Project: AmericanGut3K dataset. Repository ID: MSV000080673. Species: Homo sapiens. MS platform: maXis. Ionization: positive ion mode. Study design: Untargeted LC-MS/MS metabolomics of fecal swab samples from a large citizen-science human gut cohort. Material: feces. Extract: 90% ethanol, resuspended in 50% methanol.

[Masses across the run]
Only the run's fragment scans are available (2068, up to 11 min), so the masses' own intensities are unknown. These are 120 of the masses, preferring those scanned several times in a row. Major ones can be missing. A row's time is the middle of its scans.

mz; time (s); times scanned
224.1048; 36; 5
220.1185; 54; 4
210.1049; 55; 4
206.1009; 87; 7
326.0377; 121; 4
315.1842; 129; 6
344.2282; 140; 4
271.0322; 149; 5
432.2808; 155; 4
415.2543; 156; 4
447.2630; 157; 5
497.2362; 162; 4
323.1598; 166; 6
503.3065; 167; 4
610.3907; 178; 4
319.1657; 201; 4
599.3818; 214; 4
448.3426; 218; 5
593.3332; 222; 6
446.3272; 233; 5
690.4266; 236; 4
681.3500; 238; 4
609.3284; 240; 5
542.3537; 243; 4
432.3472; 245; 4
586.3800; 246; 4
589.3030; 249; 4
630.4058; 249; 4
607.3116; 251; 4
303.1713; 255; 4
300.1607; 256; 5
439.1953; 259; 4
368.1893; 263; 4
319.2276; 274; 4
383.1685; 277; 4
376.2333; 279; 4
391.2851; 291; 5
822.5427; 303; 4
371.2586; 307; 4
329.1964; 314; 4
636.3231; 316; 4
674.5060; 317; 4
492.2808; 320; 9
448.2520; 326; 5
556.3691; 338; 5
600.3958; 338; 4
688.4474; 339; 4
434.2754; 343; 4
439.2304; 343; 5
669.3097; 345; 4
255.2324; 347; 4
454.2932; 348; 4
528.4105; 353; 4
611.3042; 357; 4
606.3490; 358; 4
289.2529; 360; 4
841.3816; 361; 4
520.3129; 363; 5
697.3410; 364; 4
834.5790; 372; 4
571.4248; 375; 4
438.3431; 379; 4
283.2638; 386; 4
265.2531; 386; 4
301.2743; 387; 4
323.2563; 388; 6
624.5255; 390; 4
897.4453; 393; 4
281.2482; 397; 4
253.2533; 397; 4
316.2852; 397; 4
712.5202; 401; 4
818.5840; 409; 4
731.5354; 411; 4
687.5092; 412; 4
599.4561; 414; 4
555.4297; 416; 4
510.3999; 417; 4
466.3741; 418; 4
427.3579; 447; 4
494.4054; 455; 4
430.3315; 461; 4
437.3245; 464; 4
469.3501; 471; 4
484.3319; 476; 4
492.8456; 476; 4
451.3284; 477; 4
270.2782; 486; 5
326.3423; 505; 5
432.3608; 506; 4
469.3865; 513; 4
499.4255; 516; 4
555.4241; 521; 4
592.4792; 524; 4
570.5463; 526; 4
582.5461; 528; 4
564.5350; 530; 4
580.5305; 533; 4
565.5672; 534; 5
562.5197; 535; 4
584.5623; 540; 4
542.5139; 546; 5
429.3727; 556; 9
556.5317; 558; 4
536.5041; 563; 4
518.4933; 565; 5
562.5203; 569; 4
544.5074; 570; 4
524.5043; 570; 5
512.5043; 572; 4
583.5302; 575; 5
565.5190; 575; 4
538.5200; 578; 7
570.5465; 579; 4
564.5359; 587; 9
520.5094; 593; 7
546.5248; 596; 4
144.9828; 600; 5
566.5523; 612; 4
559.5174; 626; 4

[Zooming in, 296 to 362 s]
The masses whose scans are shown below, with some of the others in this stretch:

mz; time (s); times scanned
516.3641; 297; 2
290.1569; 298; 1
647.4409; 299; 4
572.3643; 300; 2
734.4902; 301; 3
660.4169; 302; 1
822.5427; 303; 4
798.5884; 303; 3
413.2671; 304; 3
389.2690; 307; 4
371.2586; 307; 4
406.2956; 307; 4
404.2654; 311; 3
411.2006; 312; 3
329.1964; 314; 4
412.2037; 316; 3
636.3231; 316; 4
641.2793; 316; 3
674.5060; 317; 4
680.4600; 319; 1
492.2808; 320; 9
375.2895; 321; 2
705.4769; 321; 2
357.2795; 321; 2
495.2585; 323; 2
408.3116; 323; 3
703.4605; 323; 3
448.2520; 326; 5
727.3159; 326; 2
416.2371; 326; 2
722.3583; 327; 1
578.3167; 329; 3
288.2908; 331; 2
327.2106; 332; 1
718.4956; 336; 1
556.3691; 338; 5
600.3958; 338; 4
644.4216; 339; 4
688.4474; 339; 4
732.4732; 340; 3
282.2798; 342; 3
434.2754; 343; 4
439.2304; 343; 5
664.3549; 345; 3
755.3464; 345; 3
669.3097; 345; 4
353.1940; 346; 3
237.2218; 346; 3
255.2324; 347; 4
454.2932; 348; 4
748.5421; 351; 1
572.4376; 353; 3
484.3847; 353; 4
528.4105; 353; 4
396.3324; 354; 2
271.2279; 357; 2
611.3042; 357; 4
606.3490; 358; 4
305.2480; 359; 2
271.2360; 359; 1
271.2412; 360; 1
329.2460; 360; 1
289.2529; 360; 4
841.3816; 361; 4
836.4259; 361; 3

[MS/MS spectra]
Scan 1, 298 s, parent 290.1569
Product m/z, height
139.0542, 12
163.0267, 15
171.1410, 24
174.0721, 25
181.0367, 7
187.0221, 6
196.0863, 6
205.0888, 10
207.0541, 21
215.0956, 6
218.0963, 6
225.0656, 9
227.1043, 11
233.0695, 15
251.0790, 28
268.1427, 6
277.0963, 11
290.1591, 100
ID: Unassigned.

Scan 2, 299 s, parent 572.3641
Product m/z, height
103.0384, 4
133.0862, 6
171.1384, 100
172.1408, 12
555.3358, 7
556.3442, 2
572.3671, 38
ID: [M+NH4]+ of C26H50O12; best candidate, uncertain: CCCCCCCC(=O)OCCOCCOCCOCCOCCOCCOCCOCCOCC(=O)O.
Fragment ions: m/z 103.0384 C4H7O3+; m/z 171.1384 C10H19O2+; m/z 572.3671 C26H54NO12+ (precursor)
Candidates for C26H50O12 [M+NH4]+, with the chance of each: CCCCCCCC(=O)OCCOCCOCCOCCOCCOCCOCCOCCOCC(=O)O: 68%; CCCCC(CC)C(=O)OCCOCCOCCOCCOCCOCCOCCOCCOCC(=O)O: 4%; none of these: 28%

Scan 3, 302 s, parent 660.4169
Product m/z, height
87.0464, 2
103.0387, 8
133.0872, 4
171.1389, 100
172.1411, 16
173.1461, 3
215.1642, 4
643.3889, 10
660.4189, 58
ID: [M+NH4]+ of C30H58O14; best candidate, uncertain: CCCCCCCC(=O)OCCOCCOCCOCCOCCOCCOCCOCCOCCOCCOCC(=O)O.
Fragment ions: m/z 103.0387 C4H7O3+; m/z 171.1389 C10H19O2+; m/z 215.1642 C12H23O3+; m/z 643.3889 C30H59O14+ (loss of NH3); m/z 660.4189 C30H62NO14+ (precursor)
Candidates for C30H58O14 [M+NH4]+, with the chance of each: CCCCCCCC(=O)OCCOCCOCCOCCOCCOCCOCCOCCOCCOCCOCC(=O)O: 70%; none of these: 30%

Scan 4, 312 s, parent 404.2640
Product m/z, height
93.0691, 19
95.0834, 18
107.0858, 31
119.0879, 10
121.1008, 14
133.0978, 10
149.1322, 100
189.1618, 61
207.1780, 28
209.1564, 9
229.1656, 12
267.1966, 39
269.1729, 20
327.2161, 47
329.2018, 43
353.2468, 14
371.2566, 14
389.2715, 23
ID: Likely formula C20H34O7 ([M+NH4]+, ion C20H38NO7+). A better scan would help confirm this.
Fragment ions: m/z 93.0691 C7H9+; m/z 107.0858 C8H11+; m/z 121.1008 C9H13+; m/z 149.1322 C11H17+; m/z 267.1966 C16H27O3+ (loss of C4H11NO4); m/z 327.2161 C18H31O5+ (loss of C2H7NO2)

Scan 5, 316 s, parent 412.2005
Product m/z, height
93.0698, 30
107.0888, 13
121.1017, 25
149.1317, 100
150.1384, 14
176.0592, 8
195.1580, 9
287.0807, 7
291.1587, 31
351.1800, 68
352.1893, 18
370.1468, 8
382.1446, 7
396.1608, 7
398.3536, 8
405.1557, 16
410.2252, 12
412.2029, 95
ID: Best ion formula, uncertain: C19H32NaO8+. The selected precursor is its M+1 isotope peak.

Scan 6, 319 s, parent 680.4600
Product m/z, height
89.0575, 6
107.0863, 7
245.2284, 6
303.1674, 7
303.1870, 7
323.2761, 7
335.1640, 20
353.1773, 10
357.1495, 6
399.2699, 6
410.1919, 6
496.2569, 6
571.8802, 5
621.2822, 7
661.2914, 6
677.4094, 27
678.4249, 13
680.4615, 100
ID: By mass alone: 107.0863 C8H11+.

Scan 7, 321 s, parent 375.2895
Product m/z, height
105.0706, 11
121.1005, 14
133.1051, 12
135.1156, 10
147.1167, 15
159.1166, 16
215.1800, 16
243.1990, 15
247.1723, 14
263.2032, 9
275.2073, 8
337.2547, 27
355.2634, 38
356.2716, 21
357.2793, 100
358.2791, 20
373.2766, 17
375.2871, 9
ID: The ion is C24H39O3+.
Fragment ions: m/z 105.0706 C8H9+; m/z 121.1005 C9H13+; m/z 147.1167 C11H15+; m/z 159.1166 C12H15+; m/z 215.1800 C16H23+ (loss of C8H16O3); m/z 356.2716 C24H36O2+•; m/z 357.2793 C24H37O2+ (loss of H2O); m/z 375.2871 C24H39O3+ (precursor)

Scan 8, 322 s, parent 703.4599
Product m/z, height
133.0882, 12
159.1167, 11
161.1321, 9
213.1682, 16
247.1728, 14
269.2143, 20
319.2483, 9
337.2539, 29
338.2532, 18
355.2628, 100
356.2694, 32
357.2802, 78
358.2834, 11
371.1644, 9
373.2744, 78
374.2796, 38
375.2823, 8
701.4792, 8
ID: By mass alone: 161.1321 C12H17+, 159.1167 C12H15+.

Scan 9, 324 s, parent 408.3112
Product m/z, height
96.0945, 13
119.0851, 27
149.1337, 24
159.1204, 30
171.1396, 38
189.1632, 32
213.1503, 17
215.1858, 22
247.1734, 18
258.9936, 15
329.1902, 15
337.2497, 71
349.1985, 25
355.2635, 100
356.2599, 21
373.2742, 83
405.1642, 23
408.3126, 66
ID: The ion is C24H42NO4+.

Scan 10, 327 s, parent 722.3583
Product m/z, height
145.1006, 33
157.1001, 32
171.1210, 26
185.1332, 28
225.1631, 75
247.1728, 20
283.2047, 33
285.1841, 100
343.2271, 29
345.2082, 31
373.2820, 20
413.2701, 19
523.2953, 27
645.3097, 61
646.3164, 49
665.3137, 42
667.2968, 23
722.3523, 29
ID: Best ion formula, uncertain: C33H56NO16+. A better scan would help confirm this.

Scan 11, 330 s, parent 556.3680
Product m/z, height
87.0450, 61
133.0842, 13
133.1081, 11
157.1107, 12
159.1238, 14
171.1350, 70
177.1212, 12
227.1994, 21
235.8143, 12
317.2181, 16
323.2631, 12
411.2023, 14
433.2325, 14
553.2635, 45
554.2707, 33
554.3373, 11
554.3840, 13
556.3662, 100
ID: By mass alone: 159.1238 C6H15N4O+.

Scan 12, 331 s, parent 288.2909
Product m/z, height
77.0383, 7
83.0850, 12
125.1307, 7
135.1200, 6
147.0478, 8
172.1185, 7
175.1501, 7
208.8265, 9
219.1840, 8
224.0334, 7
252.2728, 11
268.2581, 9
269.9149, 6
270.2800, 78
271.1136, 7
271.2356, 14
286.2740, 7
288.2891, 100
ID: Best ion formula, uncertain: C17H38NO2+.
Fragment ions: m/z 83.0850 C6H11+; m/z 270.2800 C17H36NO+ (loss of H2O); m/z 288.2891 C17H38NO2+ (precursor)

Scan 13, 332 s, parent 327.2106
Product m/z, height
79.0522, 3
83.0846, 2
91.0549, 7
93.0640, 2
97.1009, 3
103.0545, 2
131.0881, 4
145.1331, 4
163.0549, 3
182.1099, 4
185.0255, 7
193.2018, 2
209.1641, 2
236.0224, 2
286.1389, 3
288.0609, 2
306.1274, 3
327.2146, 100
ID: By mass alone: 163.0549 C13H7+, 103.0545 C8H7+, 97.1009 C7H13+, 91.0549 C7H7+. Often a marker: 91.0549 (benzyl or tropylium); isomers are possible.

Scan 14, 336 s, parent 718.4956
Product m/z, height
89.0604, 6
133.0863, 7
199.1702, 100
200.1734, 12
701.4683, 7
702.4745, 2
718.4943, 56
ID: [M+NH4]+ of C34H68O14; best candidate, uncertain: CCCCCCCCCC(=O)OCCOCCOCCOCCOCCOCCOCCOCCOCCOCCOCCOCCO.
Fragment ions: m/z 89.0604 C4H9O2+; m/z 199.1702 C12H23O2+; m/z 701.4683 C34H69O14+ (loss of NH3); m/z 718.4943 C34H72NO14+ (precursor)
Candidates for C34H68O14 [M+NH4]+, with the chance of each: CCCCCCCCCC(=O)OCCOCCOCCOCCOCCOCCOCCOCCOCCOCCOCCOCCO: 63%; none of these: 37%

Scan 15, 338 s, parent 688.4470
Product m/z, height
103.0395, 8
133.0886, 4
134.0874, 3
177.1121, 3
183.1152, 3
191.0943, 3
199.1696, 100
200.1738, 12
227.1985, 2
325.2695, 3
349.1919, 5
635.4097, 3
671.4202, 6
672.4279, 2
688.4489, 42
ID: Likely formula C32H62O14 ([M+NH4]+, ion C32H66NO14+).
Fragment ions: m/z 103.0395 C4H7O3+; m/z 199.1696 C12H23O2+; m/z 671.4202 C32H63O14+ (loss of NH3); m/z 688.4489 C32H66NO14+ (precursor)
Candidates for C32H62O14 [M+NH4]+, with the chance of each: CCCCCCCCCC(=O)OCCOCCOCCOCCOCCOCCOCCOCCOCCOCCOCC(=O)O: 50%; CCCCCCCCCC(=O)OCCOC(=O)COCCOCCOCCOCCOCCOCCOCCOCCOCCO (in silico): 5%; none of these: 45%

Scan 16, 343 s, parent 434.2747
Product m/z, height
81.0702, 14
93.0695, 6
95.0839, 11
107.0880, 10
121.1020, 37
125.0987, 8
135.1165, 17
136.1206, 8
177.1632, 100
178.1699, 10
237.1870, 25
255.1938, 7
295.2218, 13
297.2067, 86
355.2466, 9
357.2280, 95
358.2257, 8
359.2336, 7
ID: Likely formula C21H36O8 ([M+NH4]+, ion C21H40NO8+). Likely class: Carboxylic acids and derivatives.
Fragment ions: m/z 81.0702 C6H9+; m/z 93.0695 C7H9+; m/z 121.1020 C9H13+; m/z 135.1165 C10H15+; m/z 177.1632 C13H21+; m/z 297.2067 C17H29O4+ (loss of C4H11NO4); m/z 357.2280 C19H33O6+ (loss of C2H7NO2)
Candidates for C21H36O8 [M+NH4]+, with the chance of each: [7-acetyloxy-4,4-bis(3-acetyloxypropyl)heptyl] acetate, CC(=O)OCCCC(CCCOC(C)=O)(CCCOC(C)=O)CCCOC(C)=O: 8%; [(2S,3S,4R)-2,3,4-triacetyloxytridecyl] acetate, CCCCCCCCCC(OC(C)=O)C(OC(C)=O)C(COC(C)=O)OC(C)=O: 5%; none of these: 87%

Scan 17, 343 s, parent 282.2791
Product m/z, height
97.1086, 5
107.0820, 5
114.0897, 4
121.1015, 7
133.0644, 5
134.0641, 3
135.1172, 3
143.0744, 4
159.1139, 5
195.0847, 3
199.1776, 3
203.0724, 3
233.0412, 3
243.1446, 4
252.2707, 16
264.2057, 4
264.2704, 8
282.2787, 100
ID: The ion is C18H36NO+.

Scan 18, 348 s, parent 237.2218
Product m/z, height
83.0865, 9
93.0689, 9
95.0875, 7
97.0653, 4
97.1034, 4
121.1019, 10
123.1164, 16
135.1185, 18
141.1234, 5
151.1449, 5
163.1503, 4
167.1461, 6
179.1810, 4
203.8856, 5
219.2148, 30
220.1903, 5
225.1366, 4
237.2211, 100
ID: Likely formula C16H28O ([M+H]+, ion C16H29O+).

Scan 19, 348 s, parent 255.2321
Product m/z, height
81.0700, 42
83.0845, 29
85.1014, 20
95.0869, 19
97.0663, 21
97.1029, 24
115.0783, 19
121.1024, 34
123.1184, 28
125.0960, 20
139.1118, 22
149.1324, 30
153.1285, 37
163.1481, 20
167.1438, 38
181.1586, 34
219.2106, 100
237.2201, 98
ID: The ion is C16H31O2+. A better scan would help confirm this.

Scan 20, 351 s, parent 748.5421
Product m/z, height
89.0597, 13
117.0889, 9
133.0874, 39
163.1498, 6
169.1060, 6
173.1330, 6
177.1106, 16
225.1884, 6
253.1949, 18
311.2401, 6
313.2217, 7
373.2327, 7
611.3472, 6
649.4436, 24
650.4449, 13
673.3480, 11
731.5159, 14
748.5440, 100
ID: Best ion formula, uncertain: C36H78NO14+. A better scan would help confirm this.

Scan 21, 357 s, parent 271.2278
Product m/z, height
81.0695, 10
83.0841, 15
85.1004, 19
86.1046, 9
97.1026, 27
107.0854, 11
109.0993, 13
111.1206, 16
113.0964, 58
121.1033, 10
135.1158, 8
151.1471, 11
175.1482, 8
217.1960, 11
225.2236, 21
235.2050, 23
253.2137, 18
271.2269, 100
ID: Best ion formula, uncertain: C16H31O3+.

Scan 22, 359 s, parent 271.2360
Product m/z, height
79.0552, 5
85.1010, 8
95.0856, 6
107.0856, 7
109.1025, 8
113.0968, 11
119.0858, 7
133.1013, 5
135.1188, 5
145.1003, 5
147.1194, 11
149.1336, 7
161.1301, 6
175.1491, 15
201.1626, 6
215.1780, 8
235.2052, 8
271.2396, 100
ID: By mass alone: 85.1010 C6H13+.

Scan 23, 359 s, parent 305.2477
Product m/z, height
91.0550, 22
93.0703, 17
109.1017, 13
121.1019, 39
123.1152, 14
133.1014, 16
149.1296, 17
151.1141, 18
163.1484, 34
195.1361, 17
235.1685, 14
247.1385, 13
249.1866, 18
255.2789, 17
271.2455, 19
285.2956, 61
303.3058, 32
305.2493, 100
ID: The ion is C20H33O2+.

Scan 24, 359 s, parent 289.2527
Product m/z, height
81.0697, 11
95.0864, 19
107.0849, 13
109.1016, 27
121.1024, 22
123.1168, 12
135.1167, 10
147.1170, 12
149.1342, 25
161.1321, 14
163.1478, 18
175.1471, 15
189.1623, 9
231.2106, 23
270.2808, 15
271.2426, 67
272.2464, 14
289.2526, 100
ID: The ion is C20H33O+. Likely class: Prenol lipids.
Fragment ions: m/z 81.0697 C6H9+; m/z 95.0864 C7H11+ (loss of C13H22O); m/z 107.0849 C8H11+ (loss of C12H22O); m/z 109.1016 C8H13+ (loss of C12H20O); m/z 123.1168 C9H15+ (loss of C11H18O); m/z 135.1167 C10H15+ (loss of C10H18O); m/z 147.1170 C11H15+ (loss of C9H18O); m/z 161.1321 C12H17+ (loss of C8H16O); m/z 163.1478 C12H19+ (loss of C8H14O); m/z 231.2106 C17H27+ (loss of C3H6O); m/z 271.2426 C20H31+ (loss of H2O); m/z 289.2526 C20H33O+ (precursor)

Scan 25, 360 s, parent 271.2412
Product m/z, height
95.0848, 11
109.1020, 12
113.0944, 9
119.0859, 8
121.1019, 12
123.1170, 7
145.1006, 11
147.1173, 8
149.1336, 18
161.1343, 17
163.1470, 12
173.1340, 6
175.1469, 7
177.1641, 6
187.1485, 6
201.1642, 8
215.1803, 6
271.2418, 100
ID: The ion is C20H31+. A better scan would help confirm this.
Fragment ions: m/z 95.0848 C7H11+ (loss of C13H20); m/z 109.1020 C8H13+ (loss of C12H18); m/z 119.0859 C9H11+ (loss of C11H20); m/z 121.1019 C9H13+ (loss of C11H18); m/z 123.1170 C9H15+ (loss of C11H16); m/z 145.1006 C11H13+ (loss of C9H18); m/z 147.1173 C11H15+ (loss of C9H16); m/z 149.1336 C11H17+ (loss of C9H14); m/z 177.1641 C13H21+ (loss of C7H10); m/z 187.1485 C14H19+ (loss of C6H12); m/z 201.1642 C15H21+ (loss of C5H10); m/z 215.1803 C16H23+ (loss of C4H8); m/z 271.2418 C20H31+ (precursor)

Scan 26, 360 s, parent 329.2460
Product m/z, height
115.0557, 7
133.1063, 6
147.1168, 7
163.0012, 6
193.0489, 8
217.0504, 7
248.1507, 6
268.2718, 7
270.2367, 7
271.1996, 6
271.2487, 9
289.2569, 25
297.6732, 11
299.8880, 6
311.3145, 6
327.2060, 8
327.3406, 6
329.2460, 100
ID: Best ion formula, uncertain: C20H34NaO2+. A better scan would help confirm this.

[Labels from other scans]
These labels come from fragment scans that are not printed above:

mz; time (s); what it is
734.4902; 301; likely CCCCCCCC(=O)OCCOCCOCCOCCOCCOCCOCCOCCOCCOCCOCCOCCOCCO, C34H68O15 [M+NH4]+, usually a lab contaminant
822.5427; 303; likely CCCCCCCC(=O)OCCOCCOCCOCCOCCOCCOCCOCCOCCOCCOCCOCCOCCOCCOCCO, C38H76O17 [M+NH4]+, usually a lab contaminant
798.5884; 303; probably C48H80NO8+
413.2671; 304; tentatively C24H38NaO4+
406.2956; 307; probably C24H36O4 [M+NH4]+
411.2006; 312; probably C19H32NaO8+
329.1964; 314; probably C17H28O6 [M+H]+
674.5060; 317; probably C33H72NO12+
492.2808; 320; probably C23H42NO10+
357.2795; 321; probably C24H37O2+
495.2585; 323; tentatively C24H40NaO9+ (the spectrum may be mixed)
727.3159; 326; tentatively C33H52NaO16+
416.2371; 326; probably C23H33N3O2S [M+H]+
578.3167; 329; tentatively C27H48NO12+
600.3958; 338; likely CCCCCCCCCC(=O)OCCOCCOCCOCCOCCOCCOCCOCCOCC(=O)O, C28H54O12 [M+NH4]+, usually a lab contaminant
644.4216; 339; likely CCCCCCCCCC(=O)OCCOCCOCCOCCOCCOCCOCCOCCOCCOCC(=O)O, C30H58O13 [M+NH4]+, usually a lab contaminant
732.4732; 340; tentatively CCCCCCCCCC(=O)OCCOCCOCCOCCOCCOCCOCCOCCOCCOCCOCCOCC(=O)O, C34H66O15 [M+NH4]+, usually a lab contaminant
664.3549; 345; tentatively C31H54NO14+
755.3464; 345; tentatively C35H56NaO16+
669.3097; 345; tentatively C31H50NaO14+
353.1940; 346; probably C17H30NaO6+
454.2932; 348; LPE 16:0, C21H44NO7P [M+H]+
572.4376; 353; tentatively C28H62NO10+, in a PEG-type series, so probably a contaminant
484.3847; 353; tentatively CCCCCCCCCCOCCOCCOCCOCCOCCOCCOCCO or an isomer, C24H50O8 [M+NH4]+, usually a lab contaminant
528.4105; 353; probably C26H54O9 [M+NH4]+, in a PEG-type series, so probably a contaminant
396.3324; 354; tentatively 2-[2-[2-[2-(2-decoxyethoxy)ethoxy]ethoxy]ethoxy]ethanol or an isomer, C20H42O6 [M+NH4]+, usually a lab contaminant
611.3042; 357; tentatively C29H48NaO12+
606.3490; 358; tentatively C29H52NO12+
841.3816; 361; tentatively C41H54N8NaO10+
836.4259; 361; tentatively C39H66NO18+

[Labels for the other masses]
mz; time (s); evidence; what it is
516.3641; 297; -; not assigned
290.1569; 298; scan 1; not assigned
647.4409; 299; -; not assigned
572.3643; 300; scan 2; tentatively CCCCCCCC(=O)OCCOCCOCCOCCOCCOCCOCCOCCOCC(=O)O, C26H50O12 [M+NH4]+, usually a lab contaminant
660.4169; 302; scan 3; tentatively CCCCCCCC(=O)OCCOCCOCCOCCOCCOCCOCCOCCOCCOCCOCC(=O)O, C30H58O14 [M+NH4]+, usually a lab contaminant
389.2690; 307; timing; probably [M+H]+ of the molecule that gives 406.2956 (C24H36O4)
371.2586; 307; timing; probably [M+H-H2O]+ of the molecule that gives 406.2956 (C24H36O4)
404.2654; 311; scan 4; probably C20H34O7 [M+NH4]+
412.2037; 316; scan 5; perhaps an isotope peak of C19H32NaO8+
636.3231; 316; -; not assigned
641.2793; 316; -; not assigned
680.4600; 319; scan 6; not assigned
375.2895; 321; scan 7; C24H39O3+
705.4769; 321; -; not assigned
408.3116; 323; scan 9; probably C24H42NO4+
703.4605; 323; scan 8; not assigned
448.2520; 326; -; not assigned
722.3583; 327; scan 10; tentatively C33H56NO16+
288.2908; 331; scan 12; tentatively C17H38NO2+
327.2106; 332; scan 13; not assigned
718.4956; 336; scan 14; tentatively CCCCCCCCCC(=O)OCCOCCOCCOCCOCCOCCOCCOCCOCCOCCOCCOCCO, C34H68O14 [M+NH4]+, usually a lab contaminant
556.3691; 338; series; likely an ethoxylated polymer, one of a series with steps of C2H4O
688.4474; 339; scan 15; probably C32H62O14 [M+NH4]+, in a PEG-type series, so probably a contaminant
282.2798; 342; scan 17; probably C18H36NO+
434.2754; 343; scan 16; probably C21H36O8 [M+NH4]+
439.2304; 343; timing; probably [M+Na]+ of the molecule that gives 434.2754 (C21H36O8)
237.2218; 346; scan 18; probably C16H28O [M+H]+
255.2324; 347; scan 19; probably C16H31O2+
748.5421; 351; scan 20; tentatively C36H78NO14+
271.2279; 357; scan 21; tentatively C16H31O3+
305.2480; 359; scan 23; probably C20H33O2+
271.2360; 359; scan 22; not assigned
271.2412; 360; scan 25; probably C20H31+
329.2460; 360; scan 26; tentatively C20H34NaO2+
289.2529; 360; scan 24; C20H33O+

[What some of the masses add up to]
- At 307 s, 3 masses probably come from one molecule, C24H36O4: 406.2956 [M+NH4]+, 389.2690 [M+H]+ and 371.2586 [M+H-H2O]+.
- At 343 s, 2 masses probably come from one molecule, C21H36O8: 434.2754 [M+NH4]+ and 439.2304 [M+Na]+.